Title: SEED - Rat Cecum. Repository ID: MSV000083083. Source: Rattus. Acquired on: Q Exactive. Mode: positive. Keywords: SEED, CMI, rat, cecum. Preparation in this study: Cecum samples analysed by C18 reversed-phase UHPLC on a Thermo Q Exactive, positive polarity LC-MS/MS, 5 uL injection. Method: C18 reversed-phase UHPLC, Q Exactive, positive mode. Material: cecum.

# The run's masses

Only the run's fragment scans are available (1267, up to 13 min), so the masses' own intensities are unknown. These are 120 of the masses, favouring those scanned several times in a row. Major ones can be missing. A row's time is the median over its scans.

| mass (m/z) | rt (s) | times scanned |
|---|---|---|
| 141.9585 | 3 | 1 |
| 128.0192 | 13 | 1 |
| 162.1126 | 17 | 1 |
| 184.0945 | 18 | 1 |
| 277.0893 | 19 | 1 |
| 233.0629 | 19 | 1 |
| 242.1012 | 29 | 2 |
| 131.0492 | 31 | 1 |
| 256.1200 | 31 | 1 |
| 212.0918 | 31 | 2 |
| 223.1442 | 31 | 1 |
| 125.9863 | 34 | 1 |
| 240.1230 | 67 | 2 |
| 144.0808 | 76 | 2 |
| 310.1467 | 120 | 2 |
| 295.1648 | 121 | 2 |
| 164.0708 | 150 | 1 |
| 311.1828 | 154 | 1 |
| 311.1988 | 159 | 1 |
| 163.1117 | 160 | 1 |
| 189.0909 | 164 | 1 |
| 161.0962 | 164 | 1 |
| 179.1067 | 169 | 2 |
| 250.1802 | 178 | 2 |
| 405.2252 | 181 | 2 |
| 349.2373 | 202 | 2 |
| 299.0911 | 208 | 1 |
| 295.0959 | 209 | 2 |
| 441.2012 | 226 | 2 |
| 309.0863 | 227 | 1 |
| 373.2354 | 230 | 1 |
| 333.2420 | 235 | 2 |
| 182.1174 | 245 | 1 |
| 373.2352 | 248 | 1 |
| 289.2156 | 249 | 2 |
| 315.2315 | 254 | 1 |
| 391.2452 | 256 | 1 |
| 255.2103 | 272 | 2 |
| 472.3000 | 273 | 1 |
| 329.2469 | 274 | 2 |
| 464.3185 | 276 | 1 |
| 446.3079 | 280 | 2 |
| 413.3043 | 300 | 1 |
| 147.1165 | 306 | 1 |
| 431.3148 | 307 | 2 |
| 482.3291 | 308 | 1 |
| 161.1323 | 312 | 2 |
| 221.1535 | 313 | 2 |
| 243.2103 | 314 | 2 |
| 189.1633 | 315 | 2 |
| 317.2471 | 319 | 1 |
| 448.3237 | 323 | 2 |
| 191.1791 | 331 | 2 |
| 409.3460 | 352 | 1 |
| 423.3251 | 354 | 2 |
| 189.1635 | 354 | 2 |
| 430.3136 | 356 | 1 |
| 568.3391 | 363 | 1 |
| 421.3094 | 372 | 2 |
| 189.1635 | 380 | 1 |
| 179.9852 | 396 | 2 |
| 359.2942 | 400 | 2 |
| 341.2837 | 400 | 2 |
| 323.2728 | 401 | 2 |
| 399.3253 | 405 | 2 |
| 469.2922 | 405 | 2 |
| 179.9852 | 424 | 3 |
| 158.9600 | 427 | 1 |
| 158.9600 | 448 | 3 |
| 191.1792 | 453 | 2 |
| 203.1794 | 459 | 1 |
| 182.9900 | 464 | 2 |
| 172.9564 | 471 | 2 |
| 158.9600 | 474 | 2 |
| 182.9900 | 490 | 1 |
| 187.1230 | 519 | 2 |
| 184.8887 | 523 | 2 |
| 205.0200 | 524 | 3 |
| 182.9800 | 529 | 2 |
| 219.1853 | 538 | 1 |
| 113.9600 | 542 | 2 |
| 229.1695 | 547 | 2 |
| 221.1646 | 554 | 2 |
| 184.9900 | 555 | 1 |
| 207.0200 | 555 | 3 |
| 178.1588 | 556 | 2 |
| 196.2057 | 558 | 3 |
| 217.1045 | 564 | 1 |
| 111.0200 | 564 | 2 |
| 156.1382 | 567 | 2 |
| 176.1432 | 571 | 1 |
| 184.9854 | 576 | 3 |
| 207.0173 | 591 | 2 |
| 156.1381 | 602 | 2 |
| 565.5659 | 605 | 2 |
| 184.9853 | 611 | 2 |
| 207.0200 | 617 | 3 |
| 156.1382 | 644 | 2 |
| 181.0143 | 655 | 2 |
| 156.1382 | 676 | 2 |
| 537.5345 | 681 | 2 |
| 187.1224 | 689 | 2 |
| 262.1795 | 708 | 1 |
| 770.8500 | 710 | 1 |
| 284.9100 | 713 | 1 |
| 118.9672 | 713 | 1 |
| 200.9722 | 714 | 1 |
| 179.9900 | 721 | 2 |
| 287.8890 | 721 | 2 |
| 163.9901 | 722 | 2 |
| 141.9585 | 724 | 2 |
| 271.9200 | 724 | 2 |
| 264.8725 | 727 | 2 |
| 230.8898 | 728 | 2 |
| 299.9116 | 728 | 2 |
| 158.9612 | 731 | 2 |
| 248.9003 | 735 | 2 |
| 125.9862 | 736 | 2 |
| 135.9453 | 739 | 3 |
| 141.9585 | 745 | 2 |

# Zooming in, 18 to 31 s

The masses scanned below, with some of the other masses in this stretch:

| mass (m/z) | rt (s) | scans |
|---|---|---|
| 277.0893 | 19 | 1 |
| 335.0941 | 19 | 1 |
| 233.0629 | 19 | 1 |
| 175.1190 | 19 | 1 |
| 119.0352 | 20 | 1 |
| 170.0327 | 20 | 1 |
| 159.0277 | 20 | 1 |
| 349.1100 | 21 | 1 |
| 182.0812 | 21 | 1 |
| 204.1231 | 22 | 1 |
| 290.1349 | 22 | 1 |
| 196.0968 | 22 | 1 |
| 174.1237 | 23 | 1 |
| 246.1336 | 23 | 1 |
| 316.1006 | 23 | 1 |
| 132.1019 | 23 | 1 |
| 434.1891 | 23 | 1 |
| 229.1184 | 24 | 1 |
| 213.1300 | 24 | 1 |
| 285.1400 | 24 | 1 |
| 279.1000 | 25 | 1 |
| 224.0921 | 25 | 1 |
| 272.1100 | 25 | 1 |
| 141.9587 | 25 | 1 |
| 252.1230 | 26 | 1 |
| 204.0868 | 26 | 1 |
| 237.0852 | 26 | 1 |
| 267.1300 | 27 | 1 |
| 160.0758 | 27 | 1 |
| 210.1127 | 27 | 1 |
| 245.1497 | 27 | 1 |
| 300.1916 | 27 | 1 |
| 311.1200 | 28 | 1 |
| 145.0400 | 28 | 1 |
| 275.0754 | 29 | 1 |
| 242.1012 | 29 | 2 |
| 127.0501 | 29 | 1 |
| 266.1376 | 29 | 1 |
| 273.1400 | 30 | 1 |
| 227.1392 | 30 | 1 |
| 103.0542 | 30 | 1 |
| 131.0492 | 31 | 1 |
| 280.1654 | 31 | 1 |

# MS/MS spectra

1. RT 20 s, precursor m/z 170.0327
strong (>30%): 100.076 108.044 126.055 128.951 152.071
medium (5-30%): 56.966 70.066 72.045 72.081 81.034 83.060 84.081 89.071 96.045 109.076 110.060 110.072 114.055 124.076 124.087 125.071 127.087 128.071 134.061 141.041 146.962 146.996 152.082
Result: Reads as inorganic or metal-containing ion. This scan alone may not settle the call. (p = 0.78)

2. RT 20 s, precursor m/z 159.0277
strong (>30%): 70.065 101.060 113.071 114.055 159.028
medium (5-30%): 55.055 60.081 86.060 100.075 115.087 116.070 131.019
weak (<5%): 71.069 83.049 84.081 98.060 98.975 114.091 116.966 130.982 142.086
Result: Tentative composition C5H4N4NaO+. May be an in-source fragment. Much of the strong signal is not assigned to this ion.

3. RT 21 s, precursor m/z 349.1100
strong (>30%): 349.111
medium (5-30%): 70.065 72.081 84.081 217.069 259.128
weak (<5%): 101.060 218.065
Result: Neutral losses: C5H8O4 to 217.069. Small ions: 101.060 C5H9O2+, 84.081 C5H10N+, 72.081 C4H10N+, 70.065 C4H8N+. Often a marker: 84.081 (lysine or pipecolate immonium), 70.065 (proline immonium); isomers are possible.

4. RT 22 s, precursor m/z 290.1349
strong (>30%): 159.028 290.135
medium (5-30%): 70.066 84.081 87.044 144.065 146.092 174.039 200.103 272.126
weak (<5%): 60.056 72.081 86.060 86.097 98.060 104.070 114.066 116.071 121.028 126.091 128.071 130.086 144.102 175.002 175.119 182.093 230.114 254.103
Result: Tentative composition C11H20N3O6+. This scan alone may not settle the call. (p = 0.73).
Peak formulas, by exact mass: m/z 70.066 C4H8N+ | m/z 72.081 C4H10N+ | m/z 84.081 C5H10N+ | m/z 86.060 C4H8NO+ | m/z 87.044 C4H7O2+ | m/z 98.060 C5H8NO+ | m/z 114.066 C4H8N3O+ | m/z 116.071 C5H10NO2+ | m/z 121.028 C7H5O2+ | m/z 126.091 C7H12NO+ | m/z 128.071 C6H10NO2+ | m/z 130.086 C6H12NO2+ | m/z 144.065 C6H10NO3+ | m/z 146.092 C5H12N3O2+ | m/z 200.103 C8H14N3O3+ (C3H6O3 lost) | m/z 230.114 C9H16N3O4+ (C2H4O2 lost) | m/z 290.135 C11H20N3O6+ (precursor)

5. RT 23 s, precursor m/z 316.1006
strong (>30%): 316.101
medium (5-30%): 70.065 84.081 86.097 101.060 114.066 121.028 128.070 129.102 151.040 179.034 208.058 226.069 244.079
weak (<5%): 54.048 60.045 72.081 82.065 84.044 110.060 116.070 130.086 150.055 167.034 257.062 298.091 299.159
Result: [M+Na]+ of C11H19NO8, probably N-Acetylmuramic Acid, CC(=O)NC1C(O)OC(CO)C(O)C1OC(C)C(=O)O. (p = 0.76).
Chance of each structure for C11H19NO8 [M+Na]+: N-Acetylmuramic Acid, CC(=O)NC1C(O)OC(CO)C(O)C1OC(C)C(=O)O (87%) | other (13%)
Peak formulas, by exact mass: m/z 60.045 C2H6NO+ | m/z 70.065 C4H8N+ | m/z 72.081 C4H10N+ | m/z 82.065 C5H8N+ | m/z 84.044 C4H6NO+ | m/z 84.081 C5H10N+ | m/z 86.097 C5H12N+ | m/z 101.060 C5H9O2+ | m/z 110.060 C6H8NO+ | m/z 116.070 C5H10NO2+ | m/z 121.028 C7H5O2+ | m/z 128.070 C6H10NO2+ | m/z 130.086 C6H12NO2+ | m/z 150.055 C8H8NO2+ | m/z 151.040 C8H7O3+ | m/z 167.034 C8H7O4+ | m/z 179.034 C9H7O4+ | m/z 208.058 C8H11NNaO4+ | m/z 226.069 C8H13NNaO5+ (C3H6O3 lost) | m/z 244.079 C8H15NNaO6+ (C3H4O2 lost) | m/z 257.062 C9H14NaO7+ (C2H5NO lost) | m/z 298.091 C11H17NNaO7+ (H2O lost) | m/z 316.101 C11H19NNaO8+ (precursor)

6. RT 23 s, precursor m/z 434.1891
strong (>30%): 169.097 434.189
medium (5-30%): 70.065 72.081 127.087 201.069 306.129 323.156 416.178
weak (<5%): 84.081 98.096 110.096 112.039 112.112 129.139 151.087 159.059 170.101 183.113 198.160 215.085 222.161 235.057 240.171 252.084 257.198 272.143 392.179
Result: Ion C17H32N5O4S2+, likely [M+H]+ of C17H31N5O4S2; structure open. (p = 0.87).
Peak formulas, by exact mass: m/z 70.065 C4H8N+ | m/z 72.081 C4H10N+ | m/z 84.081 C5H10N+ | m/z 98.096 C6H12N+ | m/z 110.096 C7H12N+ | m/z 112.039 C5H6NO2+ | m/z 112.112 C7H14N+ | m/z 127.087 C6H11N2O+ | m/z 151.087 C8H11N2O+ | m/z 159.059 C6H11N2OS+ | m/z 169.097 C8H13N2O2+ | m/z 183.113 C9H15N2O2+ | m/z 240.171 C12H22N3O2+ | m/z 257.198 C12H25N4O2+ | m/z 272.143 C12H22N3O2S+ | m/z 306.129 C12H24N3O2S2+ | m/z 323.156 C12H27N4O2S2+ | m/z 392.179 C15H30N5O3S2+ (C2H2O lost) | m/z 416.178 C17H30N5O3S2+ (H2O lost) | m/z 434.189 C17H32N5O4S2+ (precursor)

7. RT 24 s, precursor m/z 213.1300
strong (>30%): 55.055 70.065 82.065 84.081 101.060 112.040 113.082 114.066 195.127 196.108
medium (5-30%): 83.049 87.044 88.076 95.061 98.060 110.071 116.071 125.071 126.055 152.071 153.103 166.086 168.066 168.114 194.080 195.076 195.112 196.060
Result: Small ions: 83.049 C5H7O+, 55.055 C4H7+.

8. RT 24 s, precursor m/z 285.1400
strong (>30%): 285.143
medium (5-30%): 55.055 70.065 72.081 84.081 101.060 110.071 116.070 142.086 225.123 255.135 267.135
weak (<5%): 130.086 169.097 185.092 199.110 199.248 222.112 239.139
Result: Small ions: 116.070 C5H10NO2+, 110.071 C5H8N3+, 84.081 C5H10N+, 72.081 C4H10N+, 70.065 C4H8N+, 55.055 C4H7+. Often a marker: 110.071 (histidine immonium), 84.081 (lysine or pipecolate immonium), 70.065 (proline immonium); isomers are possible.

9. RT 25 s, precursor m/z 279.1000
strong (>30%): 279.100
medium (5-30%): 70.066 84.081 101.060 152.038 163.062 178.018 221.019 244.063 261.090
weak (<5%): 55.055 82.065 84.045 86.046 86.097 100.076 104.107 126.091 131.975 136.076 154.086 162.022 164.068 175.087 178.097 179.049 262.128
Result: Ion C10H19N2O5S+, likely [M+H]+ of C10H18N2O5S; structure open. This scan alone may not settle the call. (p = 0.73).
Chance of each structure for C10H18N2O5S [M+H]+: gamma-Glutamylmethionine, CSCCC(NC(=O)CCC(N)C(=O)O)C(=O)O (17%) | Met-Glu, CSCCC(N)C(=O)NC(CCC(=O)O)C(=O)O (13%) | other (70%)
Peak formulas, by exact mass: m/z 55.055 C4H7+ | m/z 70.066 C4H8N+ | m/z 82.065 C5H8N+ | m/z 84.045 C4H6NO+ | m/z 84.081 C5H10N+ | m/z 86.097 C5H12N+ | m/z 100.076 C5H10NO+ | m/z 101.060 C5H9O2+ | m/z 104.107 C5H14NO+ | m/z 126.091 C7H12NO+ | m/z 131.975 C3H2NO3S+ | m/z 136.076 C8H10NO+ | m/z 152.038 C4H10NO3S+ | m/z 154.086 C8H12NO2+ | m/z 162.022 C5H8NO3S+ | m/z 163.062 C9H9NO2+• | m/z 175.087 C10H11N2O+ | m/z 178.018 C5H8NO4S+ | m/z 179.049 C5H11N2O3S+ | m/z 244.063 C10H14NO4S+ (H2O + NH3 lost) | m/z 261.090 C10H17N2O4S+ (H2O lost) | m/z 279.100 C10H19N2O5S+ (precursor)

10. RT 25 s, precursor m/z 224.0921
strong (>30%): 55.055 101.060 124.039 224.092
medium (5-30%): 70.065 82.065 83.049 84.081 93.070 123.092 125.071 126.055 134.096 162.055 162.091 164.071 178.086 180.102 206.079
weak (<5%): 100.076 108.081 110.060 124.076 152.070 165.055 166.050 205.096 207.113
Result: Tentative composition C11H14NO4+. (p = 0.50).
Peak formulas, by exact mass: m/z 55.055 C4H7+ | m/z 70.065 C4H8N+ | m/z 82.065 C5H8N+ | m/z 83.049 C5H7O+ | m/z 84.081 C5H10N+ | m/z 93.070 C7H9+ | m/z 100.076 C5H10NO+ | m/z 101.060 C5H9O2+ | m/z 108.081 C7H10N+ | m/z 110.060 C6H8NO+ | m/z 124.039 C6H6NO2+ | m/z 124.076 C7H10NO+ | m/z 126.055 C6H8NO2+ (C5H6O2 lost) | m/z 134.096 C9H12N+ (C2H2O4 lost) | m/z 152.070 C8H10NO2+ (C3H4O2 lost) | m/z 162.055 C9H8NO2+ (C2H6O2 lost) | m/z 162.091 C10H12NO+ (CH2O3 lost) | m/z 164.071 C9H10NO2+ (C2H4O2 lost) | m/z 165.055 C9H9O3+ (C2H5NO lost) | m/z 166.050 C8H8NO3+ (C3H6O lost) | m/z 178.086 C10H12NO2+ (CH2O2 lost) | m/z 180.102 C10H14NO2+ (CO2 lost) | m/z 224.092 C11H14NO4+ (precursor)

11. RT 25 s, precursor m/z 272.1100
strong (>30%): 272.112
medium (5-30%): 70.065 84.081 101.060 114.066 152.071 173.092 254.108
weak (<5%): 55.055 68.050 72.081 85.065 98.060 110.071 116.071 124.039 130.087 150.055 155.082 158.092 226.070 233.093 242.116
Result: Tentative composition C10H19NNaO6+. This ion alone may not settle the call. (p = 0.85).
Peak formulas, by exact mass: m/z 55.055 C4H7+ | m/z 68.050 C4H6N+ | m/z 70.065 C4H8N+ | m/z 72.081 C4H10N+ | m/z 84.081 C5H10N+ | m/z 85.065 C5H9O+ | m/z 98.060 C5H8NO+ | m/z 101.060 C5H9O2+ | m/z 116.071 C5H10NO2+ | m/z 124.039 C6H6NO2+ | m/z 130.087 C6H12NO2+ | m/z 150.055 C8H8NO2+ | m/z 152.071 C8H10NO2+ | m/z 272.112 C10H19NNaO6+ (precursor)

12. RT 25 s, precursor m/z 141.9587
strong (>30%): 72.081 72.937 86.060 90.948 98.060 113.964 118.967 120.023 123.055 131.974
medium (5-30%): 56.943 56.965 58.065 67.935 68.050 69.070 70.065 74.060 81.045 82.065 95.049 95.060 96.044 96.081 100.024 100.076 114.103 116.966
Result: Likely iron adduct ion: FeC3H4NO2+. This scan alone may not settle the call. (p = 0.94)

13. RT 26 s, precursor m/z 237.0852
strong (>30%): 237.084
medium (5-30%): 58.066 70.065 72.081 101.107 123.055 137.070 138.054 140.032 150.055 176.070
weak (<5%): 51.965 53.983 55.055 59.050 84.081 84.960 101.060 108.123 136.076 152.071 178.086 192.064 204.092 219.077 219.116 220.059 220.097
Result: Tentative composition C9H14N2NaO4+. (p = 0.70).
Peak formulas, by exact mass: m/z 55.055 C4H7+ | m/z 58.066 C3H8N+ | m/z 59.050 C3H7O+ | m/z 70.065 C4H8N+ | m/z 72.081 C4H10N+ | m/z 84.081 C5H10N+ | m/z 101.060 C5H9O2+ | m/z 101.107 C5H13N2+ | m/z 123.055 C6H7N2O+ | m/z 136.076 C8H10NO+ | m/z 137.070 C7H9N2O+ | m/z 138.054 C7H8NO2+ (C2H6NNaO2 lost) | m/z 140.032 C4H7NNaO3+ (C5H7NO lost) | m/z 150.055 C8H8NO2+ | m/z 152.071 C8H10NO2+ (CH4NNaO2 lost) | m/z 192.064 C8H11NNaO3+ (CH3NO lost) | m/z 237.084 C9H14N2NaO4+ (precursor)

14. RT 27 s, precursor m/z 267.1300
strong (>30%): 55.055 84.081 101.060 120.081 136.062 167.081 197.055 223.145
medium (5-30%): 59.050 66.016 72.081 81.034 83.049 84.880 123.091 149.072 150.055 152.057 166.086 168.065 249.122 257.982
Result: Candidate ion formulas, none certain: C8H19N4O6+ 0.23. Small ions: 136.062 C5H6N5+, 123.091 C7H11N2+, 101.060 C5H9O2+, 84.081 C5H10N+, 83.049 C5H7O+, 81.034 C5H5O+, 72.081 C4H10N+, 55.055 C4H7+. Often a marker: 136.062 (protonated adenine), 84.081 (lysine or pipecolate immonium); isomers are possible.

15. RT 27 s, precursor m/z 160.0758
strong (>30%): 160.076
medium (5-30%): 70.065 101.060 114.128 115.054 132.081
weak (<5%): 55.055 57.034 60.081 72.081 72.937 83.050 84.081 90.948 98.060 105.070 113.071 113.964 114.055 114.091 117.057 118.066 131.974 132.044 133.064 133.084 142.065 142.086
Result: Ion C10H10NO+, likely [M+H]+ of C10H9NO; structure open.

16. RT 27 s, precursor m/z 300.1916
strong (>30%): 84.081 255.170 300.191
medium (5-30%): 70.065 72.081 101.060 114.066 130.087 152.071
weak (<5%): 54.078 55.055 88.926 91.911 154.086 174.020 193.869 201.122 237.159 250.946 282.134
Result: Tentative composition C14H26N3O4+. This ion alone may not settle the call. (p = 0.81).
Peak formulas, by exact mass: m/z 55.055 C4H7+ | m/z 70.065 C4H8N+ | m/z 72.081 C4H10N+ | m/z 84.081 C5H10N+ | m/z 101.060 C5H9O2+ | m/z 114.066 C4H8N3O+ | m/z 130.087 C6H12NO2+ | m/z 152.071 C8H10NO2+ | m/z 154.086 C8H12NO2+ | m/z 255.170 C13H23N2O3+ (CH3NO lost) | m/z 300.191 C14H26N3O4+ (precursor)

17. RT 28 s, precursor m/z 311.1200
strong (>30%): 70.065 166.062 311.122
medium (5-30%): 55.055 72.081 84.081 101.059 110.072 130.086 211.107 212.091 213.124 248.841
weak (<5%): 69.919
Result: Small ions: 130.086 C6H12NO2+, 110.072 C5H8N3+, 84.081 C5H10N+, 72.081 C4H10N+, 70.065 C4H8N+, 55.055 C4H7+. Often a marker: 110.072 (histidine immonium), 84.081 (lysine or pipecolate immonium), 70.065 (proline immonium); isomers are possible.

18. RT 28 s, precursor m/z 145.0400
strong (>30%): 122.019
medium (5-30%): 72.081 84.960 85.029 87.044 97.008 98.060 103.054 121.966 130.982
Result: Not annotated.

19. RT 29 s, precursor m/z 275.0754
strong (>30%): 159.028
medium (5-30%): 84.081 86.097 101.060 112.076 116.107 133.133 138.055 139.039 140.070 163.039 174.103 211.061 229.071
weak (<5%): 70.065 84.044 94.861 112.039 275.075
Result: Tentatively Deoxyinosine, O=c1[nH]cnc2c1ncn2C1CC(O)C(CO)O1 (C10H12N4O4, [M+Na]+). (p = 0.57).
Chance of each structure for C10H12N4O4 [M+Na]+: Deoxyinosine, O=c1[nH]cnc2c1ncn2C1CC(O)C(CO)O1 (57%) | other (43%)
Peak formulas, by exact mass: m/z 70.065 C4H8N+ | m/z 84.044 C4H6NO+ | m/z 84.081 C5H10N+ | m/z 101.060 C5H9O2+ | m/z 112.039 C5H6NO2+ | m/z 112.076 C6H10NO+ | m/z 138.055 C7H8NO2+ | m/z 139.039 C7H7O3+ | m/z 140.070 C7H10NO2+ | m/z 159.028 C5H4N4NaO+ | m/z 275.075 C10H12N4NaO4+ (precursor)

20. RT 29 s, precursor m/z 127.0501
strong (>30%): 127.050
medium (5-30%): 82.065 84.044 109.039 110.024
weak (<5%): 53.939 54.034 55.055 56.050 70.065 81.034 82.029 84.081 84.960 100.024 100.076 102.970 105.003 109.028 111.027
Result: [M+H]+ of C5H6N2O2, probably Thymine, Cc1cnc(O)nc1O. (p = 0.88). Likely class: Diazines.
Chance of each structure for C5H6N2O2 [M+H]+: Thymine, Cc1cnc(O)nc1O (88%) | other (12%)
Peak formulas, by exact mass: m/z 56.050 C3H6N+ (C2HNO2 lost) | m/z 82.029 C4H4NO+ (CH3NO lost) | m/z 84.044 C4H6NO+ (HNCO lost) | m/z 109.039 C5H5N2O+ (H2O lost) | m/z 110.024 C5H4NO2+ (NH3 lost) | m/z 127.050 C5H7N2O2+ (precursor)

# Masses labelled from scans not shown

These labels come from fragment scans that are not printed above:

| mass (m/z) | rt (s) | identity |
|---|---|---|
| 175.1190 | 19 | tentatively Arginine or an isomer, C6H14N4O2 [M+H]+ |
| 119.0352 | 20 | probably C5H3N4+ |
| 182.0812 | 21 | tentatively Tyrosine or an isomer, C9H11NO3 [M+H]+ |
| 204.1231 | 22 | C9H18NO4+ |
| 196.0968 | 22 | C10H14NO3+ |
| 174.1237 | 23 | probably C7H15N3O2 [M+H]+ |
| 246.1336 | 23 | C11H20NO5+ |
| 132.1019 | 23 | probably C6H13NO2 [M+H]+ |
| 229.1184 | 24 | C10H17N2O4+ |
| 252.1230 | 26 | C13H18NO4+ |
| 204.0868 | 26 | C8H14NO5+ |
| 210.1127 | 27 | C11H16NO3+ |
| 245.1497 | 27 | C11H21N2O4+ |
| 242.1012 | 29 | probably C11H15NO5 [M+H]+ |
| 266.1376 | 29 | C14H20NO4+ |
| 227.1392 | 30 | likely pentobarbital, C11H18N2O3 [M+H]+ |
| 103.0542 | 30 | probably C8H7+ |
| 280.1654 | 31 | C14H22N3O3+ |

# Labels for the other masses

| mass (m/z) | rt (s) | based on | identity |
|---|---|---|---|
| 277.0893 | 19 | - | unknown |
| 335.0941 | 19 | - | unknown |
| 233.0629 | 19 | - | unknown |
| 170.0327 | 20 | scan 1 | probably an inorganic or metal-containing ion |
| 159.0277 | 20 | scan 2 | tentatively C5H4N4NaO+ (the spectrum may be mixed) |
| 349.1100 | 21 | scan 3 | unknown |
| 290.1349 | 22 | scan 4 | tentatively C11H20N3O6+ |
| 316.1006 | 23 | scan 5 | likely N-Acetylmuramic Acid, C11H19NO8 [M+Na]+ |
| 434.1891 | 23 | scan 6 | probably C17H31N5O4S2 [M+H]+ |
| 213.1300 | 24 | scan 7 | unknown |
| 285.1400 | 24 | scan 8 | unknown |
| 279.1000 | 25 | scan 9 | probably C10H18N2O5S [M+H]+ |
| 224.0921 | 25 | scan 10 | tentatively C11H14NO4+ |
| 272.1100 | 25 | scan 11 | tentatively C10H19NNaO6+ |
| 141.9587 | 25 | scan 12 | probably an iron adduct ion |
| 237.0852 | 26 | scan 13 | tentatively C9H14N2NaO4+ |
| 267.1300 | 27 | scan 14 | unknown |
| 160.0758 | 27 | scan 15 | probably C10H9NO [M+H]+ |
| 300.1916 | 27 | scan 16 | tentatively C14H26N3O4+ |
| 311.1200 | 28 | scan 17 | unknown |
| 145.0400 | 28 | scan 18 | unknown |
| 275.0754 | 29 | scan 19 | tentatively Deoxyinosine, C10H12N4O4 [M+Na]+ |
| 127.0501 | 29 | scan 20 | likely Thymine, C5H6N2O2 [M+H]+ |
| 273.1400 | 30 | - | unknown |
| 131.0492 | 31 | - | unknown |